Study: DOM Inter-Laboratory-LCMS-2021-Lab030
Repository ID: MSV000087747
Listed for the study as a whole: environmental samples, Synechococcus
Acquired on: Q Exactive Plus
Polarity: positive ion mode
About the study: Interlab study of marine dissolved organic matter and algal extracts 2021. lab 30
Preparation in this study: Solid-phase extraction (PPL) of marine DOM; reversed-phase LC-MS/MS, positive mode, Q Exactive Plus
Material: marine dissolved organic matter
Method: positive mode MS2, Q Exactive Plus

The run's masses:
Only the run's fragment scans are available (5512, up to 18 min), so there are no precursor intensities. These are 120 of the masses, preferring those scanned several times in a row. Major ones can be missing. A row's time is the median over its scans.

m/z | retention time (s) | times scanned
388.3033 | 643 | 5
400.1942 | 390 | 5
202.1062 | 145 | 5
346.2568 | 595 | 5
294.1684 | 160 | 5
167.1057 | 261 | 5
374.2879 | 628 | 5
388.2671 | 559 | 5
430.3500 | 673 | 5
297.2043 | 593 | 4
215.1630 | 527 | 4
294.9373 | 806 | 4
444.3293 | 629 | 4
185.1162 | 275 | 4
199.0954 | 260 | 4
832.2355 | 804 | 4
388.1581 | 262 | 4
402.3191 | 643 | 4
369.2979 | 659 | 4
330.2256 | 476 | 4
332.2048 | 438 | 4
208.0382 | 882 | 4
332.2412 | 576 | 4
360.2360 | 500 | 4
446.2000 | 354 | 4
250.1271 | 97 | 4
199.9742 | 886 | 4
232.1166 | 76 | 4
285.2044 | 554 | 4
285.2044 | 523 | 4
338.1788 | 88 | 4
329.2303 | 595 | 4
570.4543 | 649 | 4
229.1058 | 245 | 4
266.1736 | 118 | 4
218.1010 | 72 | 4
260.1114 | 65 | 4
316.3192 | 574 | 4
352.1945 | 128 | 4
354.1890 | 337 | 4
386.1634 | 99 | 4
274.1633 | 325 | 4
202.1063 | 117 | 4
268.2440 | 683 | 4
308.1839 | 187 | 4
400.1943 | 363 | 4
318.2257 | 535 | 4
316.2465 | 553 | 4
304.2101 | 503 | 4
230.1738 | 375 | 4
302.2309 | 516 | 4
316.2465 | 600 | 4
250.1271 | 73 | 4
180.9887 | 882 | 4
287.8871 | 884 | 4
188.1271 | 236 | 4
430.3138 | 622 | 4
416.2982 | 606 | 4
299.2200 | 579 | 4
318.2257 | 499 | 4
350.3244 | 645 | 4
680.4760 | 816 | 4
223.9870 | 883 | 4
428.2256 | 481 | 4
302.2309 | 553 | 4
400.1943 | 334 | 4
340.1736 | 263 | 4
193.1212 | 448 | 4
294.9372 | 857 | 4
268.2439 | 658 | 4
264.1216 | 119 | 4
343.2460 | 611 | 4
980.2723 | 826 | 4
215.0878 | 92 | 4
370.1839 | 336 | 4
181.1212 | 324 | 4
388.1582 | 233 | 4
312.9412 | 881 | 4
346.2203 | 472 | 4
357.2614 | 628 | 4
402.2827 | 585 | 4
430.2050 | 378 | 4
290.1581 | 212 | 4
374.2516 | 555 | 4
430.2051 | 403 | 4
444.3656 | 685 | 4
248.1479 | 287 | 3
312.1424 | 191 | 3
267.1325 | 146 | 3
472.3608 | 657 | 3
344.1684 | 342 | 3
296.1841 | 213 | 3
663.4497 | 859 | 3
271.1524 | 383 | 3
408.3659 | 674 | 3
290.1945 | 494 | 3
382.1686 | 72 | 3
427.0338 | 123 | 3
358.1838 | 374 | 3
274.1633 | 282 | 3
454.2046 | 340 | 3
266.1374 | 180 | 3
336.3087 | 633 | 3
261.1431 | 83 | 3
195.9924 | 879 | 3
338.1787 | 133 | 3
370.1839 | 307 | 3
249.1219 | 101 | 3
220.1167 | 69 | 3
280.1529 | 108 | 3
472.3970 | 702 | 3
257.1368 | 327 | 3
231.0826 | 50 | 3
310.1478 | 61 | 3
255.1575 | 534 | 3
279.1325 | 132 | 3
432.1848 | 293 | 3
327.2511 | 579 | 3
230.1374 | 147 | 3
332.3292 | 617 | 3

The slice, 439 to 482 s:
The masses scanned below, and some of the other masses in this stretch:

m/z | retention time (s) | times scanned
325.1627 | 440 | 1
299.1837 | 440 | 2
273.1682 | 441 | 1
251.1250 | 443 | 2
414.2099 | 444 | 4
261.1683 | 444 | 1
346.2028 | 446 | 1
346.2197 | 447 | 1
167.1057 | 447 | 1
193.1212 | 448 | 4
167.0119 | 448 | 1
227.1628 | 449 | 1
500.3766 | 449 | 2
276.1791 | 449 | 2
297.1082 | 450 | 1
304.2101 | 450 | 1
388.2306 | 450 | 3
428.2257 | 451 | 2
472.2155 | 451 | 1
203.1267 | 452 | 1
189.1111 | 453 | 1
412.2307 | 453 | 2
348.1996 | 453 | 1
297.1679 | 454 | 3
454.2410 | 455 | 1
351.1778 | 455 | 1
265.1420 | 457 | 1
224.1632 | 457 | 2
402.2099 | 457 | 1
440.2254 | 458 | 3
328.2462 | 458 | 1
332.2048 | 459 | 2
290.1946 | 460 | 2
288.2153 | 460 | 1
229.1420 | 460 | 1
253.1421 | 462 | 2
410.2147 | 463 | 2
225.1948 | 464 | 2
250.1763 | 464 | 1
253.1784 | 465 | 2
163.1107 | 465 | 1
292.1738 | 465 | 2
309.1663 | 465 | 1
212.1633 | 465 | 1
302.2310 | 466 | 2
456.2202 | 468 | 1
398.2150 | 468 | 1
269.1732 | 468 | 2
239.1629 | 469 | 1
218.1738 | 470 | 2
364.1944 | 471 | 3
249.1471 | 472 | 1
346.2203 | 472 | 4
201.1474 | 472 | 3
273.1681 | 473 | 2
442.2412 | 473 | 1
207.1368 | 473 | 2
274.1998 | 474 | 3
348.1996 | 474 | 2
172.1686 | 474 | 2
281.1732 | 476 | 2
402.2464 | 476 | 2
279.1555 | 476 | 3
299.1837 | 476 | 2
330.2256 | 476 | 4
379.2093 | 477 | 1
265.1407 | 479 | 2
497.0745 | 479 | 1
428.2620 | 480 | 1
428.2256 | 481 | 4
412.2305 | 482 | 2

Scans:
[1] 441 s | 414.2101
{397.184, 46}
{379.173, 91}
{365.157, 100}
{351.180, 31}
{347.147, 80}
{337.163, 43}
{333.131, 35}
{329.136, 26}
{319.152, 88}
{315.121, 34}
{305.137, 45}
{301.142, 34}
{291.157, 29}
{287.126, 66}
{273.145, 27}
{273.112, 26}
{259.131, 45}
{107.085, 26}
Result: Ion C20H32NO8+, likely [M+NH4]+ of C20H28O8; structure open. Estimated probability 0.95.
Fragment ions:
107.085 C8H11+
287.126 C17H19O4+
291.157 C17H23O4+
301.142 C18H21O4+
305.137 C17H21O5+
315.121 C18H19O5+
319.152 C18H23O5+
329.136 C19H21O5+
333.131 C18H21O6+
337.163 C18H25O6+ loss of C2H7NO2
347.147 C19H23O6+
365.157 C19H25O7+
379.173 C20H27O7+ loss of H2O + NH3
397.184 C20H29O8+ loss of NH3

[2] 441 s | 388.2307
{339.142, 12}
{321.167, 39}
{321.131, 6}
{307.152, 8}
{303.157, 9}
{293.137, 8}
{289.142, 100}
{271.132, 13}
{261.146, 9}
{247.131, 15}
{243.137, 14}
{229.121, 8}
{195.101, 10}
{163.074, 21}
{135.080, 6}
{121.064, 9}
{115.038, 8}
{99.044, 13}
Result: Ion C19H34NO7+, likely [M+NH4]+ of C19H30O7; structure open. Estimated probability 0.99.
Fragment ions:
99.044 C5H7O2+
115.038 C5H7O3+
121.064 C8H9O+
135.080 C9H11O+
163.074 C10H11O2+
195.101 C11H15O3+
243.137 C16H19O2+
271.132 C17H19O3+
289.142 C17H21O4+
293.137 C16H21O5+
303.157 C18H23O4+
307.152 C17H23O5+
321.167 C18H25O5+

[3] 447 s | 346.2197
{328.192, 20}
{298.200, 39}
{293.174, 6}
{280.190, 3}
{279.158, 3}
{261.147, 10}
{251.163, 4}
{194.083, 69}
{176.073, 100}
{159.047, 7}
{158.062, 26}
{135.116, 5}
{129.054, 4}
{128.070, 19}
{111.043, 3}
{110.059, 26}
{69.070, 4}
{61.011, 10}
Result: Best ion formula, uncertain: C17H32NO6+. This scan alone may not settle the call. Much of the strong signal is not assigned to this ion.

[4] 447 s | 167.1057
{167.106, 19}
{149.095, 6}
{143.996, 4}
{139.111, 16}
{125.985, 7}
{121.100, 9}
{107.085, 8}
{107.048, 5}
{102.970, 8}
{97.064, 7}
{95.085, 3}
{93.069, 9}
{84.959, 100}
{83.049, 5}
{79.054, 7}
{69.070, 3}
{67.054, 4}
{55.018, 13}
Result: Composition C10H15O2+; not identified further. Much of the strong signal is not assigned to this ion.

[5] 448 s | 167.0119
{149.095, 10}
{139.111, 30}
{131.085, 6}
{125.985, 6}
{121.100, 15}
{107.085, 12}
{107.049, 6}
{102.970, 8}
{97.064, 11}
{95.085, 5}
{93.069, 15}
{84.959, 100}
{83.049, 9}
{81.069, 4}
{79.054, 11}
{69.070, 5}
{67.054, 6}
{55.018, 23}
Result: Likely calcium adduct ion: CaC5H7N2O2+. This scan alone may not settle the call. Estimated probability 0.74.

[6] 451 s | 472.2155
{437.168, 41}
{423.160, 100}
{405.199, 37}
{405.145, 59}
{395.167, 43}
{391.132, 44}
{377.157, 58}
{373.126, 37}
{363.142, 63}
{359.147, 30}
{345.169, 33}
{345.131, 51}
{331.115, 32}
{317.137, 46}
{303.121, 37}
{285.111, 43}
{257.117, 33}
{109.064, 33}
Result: Composition C22H34NO10+; not identified further. Estimated probability 0.99.
Fragment ions:
109.064 C7H9O+
345.131 C19H21O6+
345.169 C20H25O5+
359.147 C20H23O6+
363.142 C19H23O7+
373.126 C20H21O7+
377.157 C20H25O7+
395.167 C20H27O8+ loss of C2H7NO2

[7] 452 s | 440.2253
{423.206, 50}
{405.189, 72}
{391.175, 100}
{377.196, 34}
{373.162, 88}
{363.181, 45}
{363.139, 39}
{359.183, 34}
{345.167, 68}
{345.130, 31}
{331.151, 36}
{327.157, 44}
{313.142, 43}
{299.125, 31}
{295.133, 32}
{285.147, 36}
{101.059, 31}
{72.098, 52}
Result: Ion C22H34NO8+, likely [M+NH4]+ of C22H30O8; structure open. Estimated probability 0.94.
Fragment ions:
101.059 C5H9O2+
313.142 C19H21O4+
327.157 C20H23O4+
331.151 C19H23O5+
345.130 C19H21O6+
345.167 C20H25O5+
359.183 C21H27O5+
373.162 C21H25O6+
405.189 C22H29O7+ loss of H2O + NH3

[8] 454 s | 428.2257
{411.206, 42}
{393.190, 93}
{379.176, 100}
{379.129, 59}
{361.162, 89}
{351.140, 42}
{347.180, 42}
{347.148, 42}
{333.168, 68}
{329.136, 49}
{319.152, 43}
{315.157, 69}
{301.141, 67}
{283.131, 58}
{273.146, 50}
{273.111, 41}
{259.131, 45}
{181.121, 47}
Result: Ion C21H34NO8+, likely [M+NH4]+ of C21H30O8; structure open.

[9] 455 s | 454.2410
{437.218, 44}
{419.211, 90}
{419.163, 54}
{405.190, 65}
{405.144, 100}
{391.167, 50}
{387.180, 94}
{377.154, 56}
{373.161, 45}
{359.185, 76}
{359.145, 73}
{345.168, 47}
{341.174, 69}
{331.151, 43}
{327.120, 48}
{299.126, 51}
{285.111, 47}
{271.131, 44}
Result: Best ion formula, uncertain: C23H36NO8+. This spectrum alone may not be enough to confirm it.

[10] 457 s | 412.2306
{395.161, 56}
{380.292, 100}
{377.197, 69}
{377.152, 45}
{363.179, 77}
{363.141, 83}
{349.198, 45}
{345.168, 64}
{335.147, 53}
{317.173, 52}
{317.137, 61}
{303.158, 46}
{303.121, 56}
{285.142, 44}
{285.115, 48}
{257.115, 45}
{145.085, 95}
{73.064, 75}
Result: Composition C21H34NO7+; not identified further. Estimated probability 0.98.
Fragment ions:
73.064 C4H9O+
145.085 C7H13O3+
303.158 C18H23O4+
317.137 C18H21O5+
317.173 C19H25O4+
335.147 C18H23O6+
345.168 C20H25O5+
349.198 C20H29O5+ loss of CH5NO2
363.179 C20H27O6+

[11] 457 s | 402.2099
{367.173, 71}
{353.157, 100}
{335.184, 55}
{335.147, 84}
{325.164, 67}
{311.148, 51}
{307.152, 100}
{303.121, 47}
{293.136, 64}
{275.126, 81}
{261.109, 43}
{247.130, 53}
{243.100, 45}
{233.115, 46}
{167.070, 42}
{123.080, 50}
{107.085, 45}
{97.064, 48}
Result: Best ion formula, uncertain: C19H32NO8+. Estimated probability 0.89.
Fragment ions:
97.064 C6H9O+
107.085 C8H11+
123.080 C8H11O+
167.070 C9H11O3+
275.126 C16H19O4+
293.136 C16H21O5+
303.121 C17H19O5+
307.152 C17H23O5+
311.148 C16H23O6+ loss of C3H9NO2
335.147 C18H23O6+
353.157 C18H25O7+
367.173 C19H27O7+ loss of H2O + NH3

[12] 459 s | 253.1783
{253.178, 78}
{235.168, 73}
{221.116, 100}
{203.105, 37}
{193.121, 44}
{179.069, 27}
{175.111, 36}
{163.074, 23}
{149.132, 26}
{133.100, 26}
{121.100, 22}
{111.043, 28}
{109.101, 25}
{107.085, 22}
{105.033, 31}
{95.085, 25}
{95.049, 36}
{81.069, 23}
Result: Composition C15H25O3+; not identified further. Estimated probability 1.00.
Fragment ions:
81.069 C6H9+
95.049 C6H7O+
95.085 C7H11+
105.033 C7H5O+
107.085 C8H11+
109.101 C8H13+
111.043 C6H7O2+
121.100 C9H13+
133.100 C10H13+
149.132 C11H17+
175.111 C12H15O+
193.121 C12H17O2+ loss of C3H8O
235.168 C15H23O2+ loss of H2O
253.178 C15H25O3+ precursor

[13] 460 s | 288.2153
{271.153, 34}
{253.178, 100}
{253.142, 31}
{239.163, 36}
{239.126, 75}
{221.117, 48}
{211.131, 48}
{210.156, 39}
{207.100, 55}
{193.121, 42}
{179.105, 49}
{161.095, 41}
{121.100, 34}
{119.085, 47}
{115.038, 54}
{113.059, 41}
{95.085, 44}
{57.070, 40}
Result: Ion C15H30NO4+, likely [M+NH4]+ of C15H26O4; structure open. Estimated probability 0.87.
Fragment ions:
57.070 C4H9+
95.085 C7H11+
113.059 C6H9O2+
115.038 C5H7O3+
119.085 C9H11+
121.100 C9H13+
193.121 C12H17O2+
211.131 C12H19O3+
239.163 C14H23O3+
253.178 C15H25O3+ loss of H2O + NH3

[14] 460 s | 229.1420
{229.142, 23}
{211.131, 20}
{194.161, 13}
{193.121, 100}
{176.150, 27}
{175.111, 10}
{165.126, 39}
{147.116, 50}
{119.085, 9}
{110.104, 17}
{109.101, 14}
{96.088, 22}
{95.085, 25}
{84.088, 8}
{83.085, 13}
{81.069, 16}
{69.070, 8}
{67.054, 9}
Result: Ion C12H21O4+, likely [M+H]+ of C12H20O4; structure open. Estimated probability 0.77.
Fragment ions:
67.054 C5H7+
69.070 C5H9+
81.069 C6H9+
83.085 C6H11+
95.085 C7H11+
109.101 C8H13+
119.085 C9H11+
147.116 C11H15+
165.126 C11H17O+ loss of CH2O2 + H2O
175.111 C12H15O+ loss of 3 H2O
193.121 C12H17O2+ loss of 2 H2O
211.131 C12H19O3+ loss of H2O
229.142 C12H21O4+ precursor

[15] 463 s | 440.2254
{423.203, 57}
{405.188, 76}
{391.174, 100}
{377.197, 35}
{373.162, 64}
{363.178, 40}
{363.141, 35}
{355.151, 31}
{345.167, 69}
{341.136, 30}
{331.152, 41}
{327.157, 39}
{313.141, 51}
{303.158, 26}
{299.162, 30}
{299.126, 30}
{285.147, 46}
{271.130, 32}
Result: Ion C22H34NO8+, likely [M+NH4]+ of C22H30O8; structure open. Estimated probability 0.96.
Fragment ions:
299.162 C19H23O3+
303.158 C18H23O4+
313.141 C19H21O4+
327.157 C20H23O4+
331.152 C19H23O5+
341.136 C20H21O5+
345.167 C20H25O5+
355.151 C21H23O5+
363.141 C19H23O7+
363.178 C20H27O6+ loss of C2H7NO2
373.162 C21H25O6+
405.188 C22H29O7+ loss of H2O + NH3

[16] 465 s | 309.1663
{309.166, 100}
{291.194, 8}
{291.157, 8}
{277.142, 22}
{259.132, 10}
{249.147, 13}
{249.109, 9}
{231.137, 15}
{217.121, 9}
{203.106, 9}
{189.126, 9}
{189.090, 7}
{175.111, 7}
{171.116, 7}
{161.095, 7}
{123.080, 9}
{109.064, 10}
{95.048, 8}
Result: Ion C15H26NaO5+, likely [M+Na]+ of C15H26O5; structure open. Another ion of the same compound would help confirm this. Estimated probability 0.78.
Fragment ions:
95.048 C6H7O+
109.064 C7H9O+
123.080 C8H11O+
161.095 C11H13O+
171.116 C13H15+
175.111 C12H15O+
189.090 C12H13O2+
189.126 C13H17O+
203.106 C13H15O2+
217.121 C14H17O2+
231.137 C15H19O2+
249.147 C15H21O3+
309.166 C15H26NaO5+ precursor

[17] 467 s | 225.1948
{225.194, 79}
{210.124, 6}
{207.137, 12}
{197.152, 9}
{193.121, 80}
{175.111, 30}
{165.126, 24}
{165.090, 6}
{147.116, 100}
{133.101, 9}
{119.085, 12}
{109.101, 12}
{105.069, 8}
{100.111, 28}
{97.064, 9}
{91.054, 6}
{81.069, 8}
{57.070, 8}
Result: [M+H]+ of C13H24N2O; a weak lead is Dicyclohexylurea, O=C(NC1CCCCC1)NC1CCCCC1 or something close to it. This scan alone may not settle the call. Estimated probability 0.69.
Fragment ions:
57.070 C4H9+
81.069 C6H9+
91.054 C7H7+
97.064 C6H9O+
100.111 C6H14N+
105.069 C8H9+
109.101 C8H13+
119.085 C9H11+
133.101 C10H13+
147.116 C11H15+
165.126 C11H17O+ loss of C2H8N2
225.194 C13H25N2O+ precursor
Candidates for C13H24N2O [M+H]+, with the chance of each:
Dicyclohexylurea, O=C(NC1CCCCC1)NC1CCCCC1 (45%)
not listed (55%)

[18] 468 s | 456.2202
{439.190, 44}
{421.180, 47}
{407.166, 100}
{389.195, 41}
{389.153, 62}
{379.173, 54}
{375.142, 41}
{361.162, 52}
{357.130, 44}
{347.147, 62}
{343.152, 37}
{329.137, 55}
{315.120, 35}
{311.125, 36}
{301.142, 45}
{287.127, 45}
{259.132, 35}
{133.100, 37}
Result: Ion C22H34NO9+, likely [M+NH4]+ of C22H30O9; structure open. Estimated probability 0.94.
Fragment ions:
133.100 C10H13+
259.132 C16H19O3+
311.125 C19H19O4+
329.137 C19H21O5+
343.152 C20H23O5+
347.147 C19H23O6+
361.162 C20H25O6+
375.142 C20H23O7+
379.173 C20H27O7+ loss of C2H7NO2

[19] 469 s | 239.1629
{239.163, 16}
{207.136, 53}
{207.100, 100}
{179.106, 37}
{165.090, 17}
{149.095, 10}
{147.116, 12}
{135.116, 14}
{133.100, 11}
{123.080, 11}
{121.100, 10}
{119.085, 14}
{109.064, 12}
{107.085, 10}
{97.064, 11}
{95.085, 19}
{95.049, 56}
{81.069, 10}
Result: Ion C14H23O3+, likely [M+H]+ of C14H22O3; structure open. Estimated probability 0.87.
Fragment ions:
81.069 C6H9+
95.049 C6H7O+
95.085 C7H11+
97.064 C6H9O+
107.085 C8H11+
109.064 C7H9O+
119.085 C9H11+
121.100 C9H13+
123.080 C8H11O+
133.100 C10H13+
135.116 C10H15+
147.116 C11H15+ loss of C3H8O3
149.095 C10H13O+ loss of C4H10O2
165.090 C10H13O2+ loss of C4H10O
179.106 C11H15O2+ loss of C3H8O
207.136 C13H19O2+ loss of CH4O
239.163 C14H23O3+ precursor

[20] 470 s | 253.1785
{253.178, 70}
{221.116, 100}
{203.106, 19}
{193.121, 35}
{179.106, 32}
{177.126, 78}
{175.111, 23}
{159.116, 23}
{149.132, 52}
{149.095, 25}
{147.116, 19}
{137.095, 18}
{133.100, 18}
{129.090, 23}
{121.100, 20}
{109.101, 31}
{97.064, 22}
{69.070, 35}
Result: Composition C15H25O3+; not identified further. Estimated probability 1.00.
Fragment ions:
69.070 C5H9+
97.064 C6H9O+
109.101 C8H13+
121.100 C9H13+
129.090 C7H13O2+
133.100 C10H13+
137.095 C9H13O+
147.116 C11H15+
149.095 C10H13O+
149.132 C11H17+
159.116 C12H15+
175.111 C12H15O+
177.126 C12H17O+ loss of C3H8O2
179.106 C11H15O2+ loss of C4H10O
193.121 C12H17O2+ loss of C3H8O
253.178 C15H25O3+ precursor

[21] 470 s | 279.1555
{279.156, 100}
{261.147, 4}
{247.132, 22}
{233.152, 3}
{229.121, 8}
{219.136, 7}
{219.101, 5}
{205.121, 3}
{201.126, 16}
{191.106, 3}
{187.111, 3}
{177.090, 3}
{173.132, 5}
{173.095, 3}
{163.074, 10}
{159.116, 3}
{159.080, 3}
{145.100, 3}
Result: Composition C14H24NaO4+; not identified further. Another ion of the same compound would help confirm this.

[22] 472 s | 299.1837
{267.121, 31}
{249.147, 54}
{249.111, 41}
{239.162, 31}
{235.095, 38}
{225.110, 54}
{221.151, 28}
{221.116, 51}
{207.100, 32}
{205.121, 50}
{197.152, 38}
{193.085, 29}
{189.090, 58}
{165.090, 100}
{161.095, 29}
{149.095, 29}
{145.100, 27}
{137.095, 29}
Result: Ion C16H27O5+, likely [M+H]+ of C16H26O5; structure open. Estimated probability 0.78.
Fragment ions:
137.095 C9H13O+
145.100 C11H13+
149.095 C10H13O+
161.095 C11H13O+
165.090 C10H13O2+
197.152 C12H21O2+
205.121 C13H17O2+
221.116 C13H17O3+
221.151 C14H21O2+ loss of C2H6O3
225.110 C12H17O4+ loss of C4H10O
239.162 C14H23O3+ loss of C2H4O2
249.147 C15H21O3+

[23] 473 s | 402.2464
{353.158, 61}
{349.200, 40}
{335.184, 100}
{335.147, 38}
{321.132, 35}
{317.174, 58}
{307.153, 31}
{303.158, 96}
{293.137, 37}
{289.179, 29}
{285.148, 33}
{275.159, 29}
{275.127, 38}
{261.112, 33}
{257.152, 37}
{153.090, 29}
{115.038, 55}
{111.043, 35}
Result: Best ion formula, uncertain: C20H36NO7+. Estimated probability 0.57.
Fragment ions:
111.043 C6H7O2+
115.038 C5H7O3+
153.090 C9H13O2+
257.152 C17H21O2+
285.148 C18H21O3+
289.179 C18H25O3+
303.158 C18H23O4+
349.200 C20H29O5+ loss of 2 H2O + NH3

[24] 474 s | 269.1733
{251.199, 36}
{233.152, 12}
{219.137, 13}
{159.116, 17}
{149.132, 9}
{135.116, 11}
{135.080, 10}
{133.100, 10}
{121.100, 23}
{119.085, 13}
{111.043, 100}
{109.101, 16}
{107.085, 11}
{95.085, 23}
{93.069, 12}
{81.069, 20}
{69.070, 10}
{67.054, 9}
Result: Ion C15H25O4+, likely [M+H]+ of C15H24O4; structure open. Estimated probability 0.72.
Fragment ions:
67.054 C5H7+
69.070 C5H9+
81.069 C6H9+
93.069 C7H9+
95.085 C7H11+
107.085 C8H11+
109.101 C8H13+
111.043 C6H7O2+
119.085 C9H11+
121.100 C9H13+
133.100 C10H13+
135.080 C9H11O+
135.116 C10H15+
149.132 C11H17+
159.116 C12H15+
219.137 C14H19O2+
233.152 C15H21O2+ loss of 2 H2O

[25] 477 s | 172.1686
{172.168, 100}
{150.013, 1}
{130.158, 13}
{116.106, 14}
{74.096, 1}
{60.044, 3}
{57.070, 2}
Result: Likely N,N-Dibutylacetamide, CCCCN(CCCC)C(C)=O (C10H21NO, [M+H]+). Estimated probability 0.71.
Fragment ions:
57.070 C4H9+ (*CCCC)
60.044 C2H6NO+
74.096 C4H12N+ loss of C6H10O
116.106 C6H14NO+ (*N(CCCC)C(C)=O)
130.158 C8H20N+ loss of C2H2O
172.168 C10H22NO+ precursor
Candidates for C10H21NO [M+H]+, with the chance of each:
N,N-Dibutylacetamide, CCCCN(CCCC)C(C)=O (71%)
not listed (29%)

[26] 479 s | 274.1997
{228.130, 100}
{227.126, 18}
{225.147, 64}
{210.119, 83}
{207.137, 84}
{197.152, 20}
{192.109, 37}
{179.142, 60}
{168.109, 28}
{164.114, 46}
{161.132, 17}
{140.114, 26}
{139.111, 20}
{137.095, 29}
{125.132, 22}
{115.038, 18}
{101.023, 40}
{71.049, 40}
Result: Ion C14H28NO4+, likely [M+NH4]+ of C14H24O4; structure open. Estimated probability 0.99.
Fragment ions:
71.049 C4H7O+
101.023 C4H5O3+
115.038 C5H7O3+
125.132 C9H17+
137.095 C9H13O+
139.111 C9H15O+
161.132 C12H17+
179.142 C12H19O+
197.152 C12H21O2+ loss of C2H7NO2
207.137 C13H19O2+
225.147 C13H21O3+

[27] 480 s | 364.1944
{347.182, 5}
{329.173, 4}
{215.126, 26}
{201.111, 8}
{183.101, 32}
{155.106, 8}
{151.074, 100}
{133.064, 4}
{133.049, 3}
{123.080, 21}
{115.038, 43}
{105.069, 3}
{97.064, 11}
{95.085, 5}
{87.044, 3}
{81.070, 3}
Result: Ion C16H30NO8+, likely [M+NH4]+ of C16H26O8; structure open. Estimated probability 0.90.
Fragment ions:
95.085 C7H11+
97.064 C6H9O+
115.038 C5H7O3+
123.080 C8H11O+
151.074 C9H11O2+
155.106 C9H15O2+
183.101 C10H15O3+
201.111 C10H17O4+
215.126 C11H19O4+

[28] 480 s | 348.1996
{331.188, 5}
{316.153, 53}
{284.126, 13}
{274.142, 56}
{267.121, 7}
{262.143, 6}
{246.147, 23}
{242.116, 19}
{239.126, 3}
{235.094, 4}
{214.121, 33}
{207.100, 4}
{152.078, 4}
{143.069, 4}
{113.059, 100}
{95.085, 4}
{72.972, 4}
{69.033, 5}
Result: Best ion formula, uncertain: C16H30NO7+. Estimated probability 0.58.
Fragment ions:
69.033 C4H5O+
113.059 C6H9O2+
143.069 C7H11O3+
214.121 C14H16NO+
246.147 C15H20NO2+
262.143 C15H20NO3+
267.121 C14H19O5+

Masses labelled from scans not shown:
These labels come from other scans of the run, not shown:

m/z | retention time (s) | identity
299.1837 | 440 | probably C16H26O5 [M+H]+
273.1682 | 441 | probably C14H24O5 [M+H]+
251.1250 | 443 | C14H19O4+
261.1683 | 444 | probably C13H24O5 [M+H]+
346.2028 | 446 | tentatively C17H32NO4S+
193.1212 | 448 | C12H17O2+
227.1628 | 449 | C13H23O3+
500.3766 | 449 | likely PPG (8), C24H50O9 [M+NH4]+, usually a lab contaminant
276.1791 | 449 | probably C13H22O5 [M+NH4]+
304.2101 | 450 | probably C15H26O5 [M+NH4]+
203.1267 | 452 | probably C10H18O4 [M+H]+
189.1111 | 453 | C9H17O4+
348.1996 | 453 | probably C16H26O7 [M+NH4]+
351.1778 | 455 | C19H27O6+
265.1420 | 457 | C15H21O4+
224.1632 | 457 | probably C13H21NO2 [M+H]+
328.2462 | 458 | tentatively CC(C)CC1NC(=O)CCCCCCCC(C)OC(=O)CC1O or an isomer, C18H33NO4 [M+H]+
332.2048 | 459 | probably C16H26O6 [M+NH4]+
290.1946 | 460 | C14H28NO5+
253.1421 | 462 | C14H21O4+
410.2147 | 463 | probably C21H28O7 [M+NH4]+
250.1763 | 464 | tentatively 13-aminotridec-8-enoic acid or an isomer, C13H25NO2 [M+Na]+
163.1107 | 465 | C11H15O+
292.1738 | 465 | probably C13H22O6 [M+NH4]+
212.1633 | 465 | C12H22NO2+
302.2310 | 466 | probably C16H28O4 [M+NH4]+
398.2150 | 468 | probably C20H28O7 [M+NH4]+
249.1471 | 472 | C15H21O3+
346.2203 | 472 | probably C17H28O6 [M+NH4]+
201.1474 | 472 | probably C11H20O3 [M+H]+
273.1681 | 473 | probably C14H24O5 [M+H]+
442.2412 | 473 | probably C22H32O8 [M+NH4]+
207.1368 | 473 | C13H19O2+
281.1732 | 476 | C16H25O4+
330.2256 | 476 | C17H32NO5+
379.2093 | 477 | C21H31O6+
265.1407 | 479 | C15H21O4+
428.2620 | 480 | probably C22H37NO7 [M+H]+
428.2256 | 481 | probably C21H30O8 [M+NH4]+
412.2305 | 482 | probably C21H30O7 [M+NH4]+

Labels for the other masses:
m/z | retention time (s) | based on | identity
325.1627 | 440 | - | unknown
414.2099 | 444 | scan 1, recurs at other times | probably C20H28O8 [M+NH4]+ (perhaps background, or a peak's tail)
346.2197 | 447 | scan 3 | tentatively C17H32NO6+ (the spectrum may be mixed)
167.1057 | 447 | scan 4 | probably C10H15O2+ (the spectrum may be mixed)
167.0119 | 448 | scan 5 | probably a calcium adduct ion
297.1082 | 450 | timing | probably [M+K]+ of the molecule that gives 276.1791 (C13H22O5)
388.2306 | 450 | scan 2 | probably C19H30O7 [M+NH4]+
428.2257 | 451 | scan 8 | probably C21H30O8 [M+NH4]+
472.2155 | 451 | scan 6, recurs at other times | C22H34NO10+ (perhaps background, or a peak's tail)
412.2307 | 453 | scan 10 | C21H34NO7+
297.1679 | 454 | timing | probably [M+H-H2O]+ of the molecule that gives 332.2048 (C16H26O6)
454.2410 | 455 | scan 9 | tentatively C23H36NO8+
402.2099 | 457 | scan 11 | tentatively C19H32NO8+
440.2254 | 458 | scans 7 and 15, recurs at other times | probably C22H30O8 [M+NH4]+ (perhaps background, or a peak's tail)
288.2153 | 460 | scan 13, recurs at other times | probably C15H26O4 [M+NH4]+ (perhaps background, or a peak's tail)
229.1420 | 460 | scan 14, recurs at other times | probably C12H20O4 [M+H]+ (perhaps background, or a peak's tail)
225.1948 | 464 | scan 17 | tentatively Dicyclohexylurea or an isomer, C13H24N2O [M+H]+, usually a lab contaminant
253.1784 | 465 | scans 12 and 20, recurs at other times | C15H25O3+ (perhaps background, or a peak's tail)
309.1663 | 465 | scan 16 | probably C15H26O5 [M+Na]+
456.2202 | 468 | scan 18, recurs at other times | probably C22H30O9 [M+NH4]+ (perhaps background, or a peak's tail)
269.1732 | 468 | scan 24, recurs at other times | probably C15H24O4 [M+H]+ (perhaps background, or a peak's tail)
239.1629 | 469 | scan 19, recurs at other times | probably C14H22O3 [M+H]+ (perhaps background, or a peak's tail)
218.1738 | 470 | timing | probably [M+NH4]+ of the molecule that gives 201.1474 (C11H20O3)
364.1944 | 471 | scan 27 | probably C16H26O8 [M+NH4]+
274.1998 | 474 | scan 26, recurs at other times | probably C14H24O4 [M+NH4]+ (perhaps background, or a peak's tail)
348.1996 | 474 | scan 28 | tentatively C16H30NO7+
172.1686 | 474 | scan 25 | likely N,N-Dibutylacetamide, C10H21NO [M+H]+, usually a lab contaminant
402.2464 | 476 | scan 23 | tentatively C20H36NO7+
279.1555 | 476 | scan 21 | probably C14H24NaO4+
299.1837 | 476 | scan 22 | probably C16H26O5 [M+H]+
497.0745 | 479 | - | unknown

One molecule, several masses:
- At 449 s, 2 masses probably come from one molecule, C13H22O5: 276.1791 [M+NH4]+ and 297.1082 [M+K]+.
- At 459 s, 2 masses probably come from one molecule, C16H26O6: 332.2048 [M+NH4]+ and 297.1679 [M+H-H2O]+.
- At 472 s, 2 masses probably come from one molecule, C11H20O3: 201.1474 [M+H]+ and 218.1738 [M+NH4]+.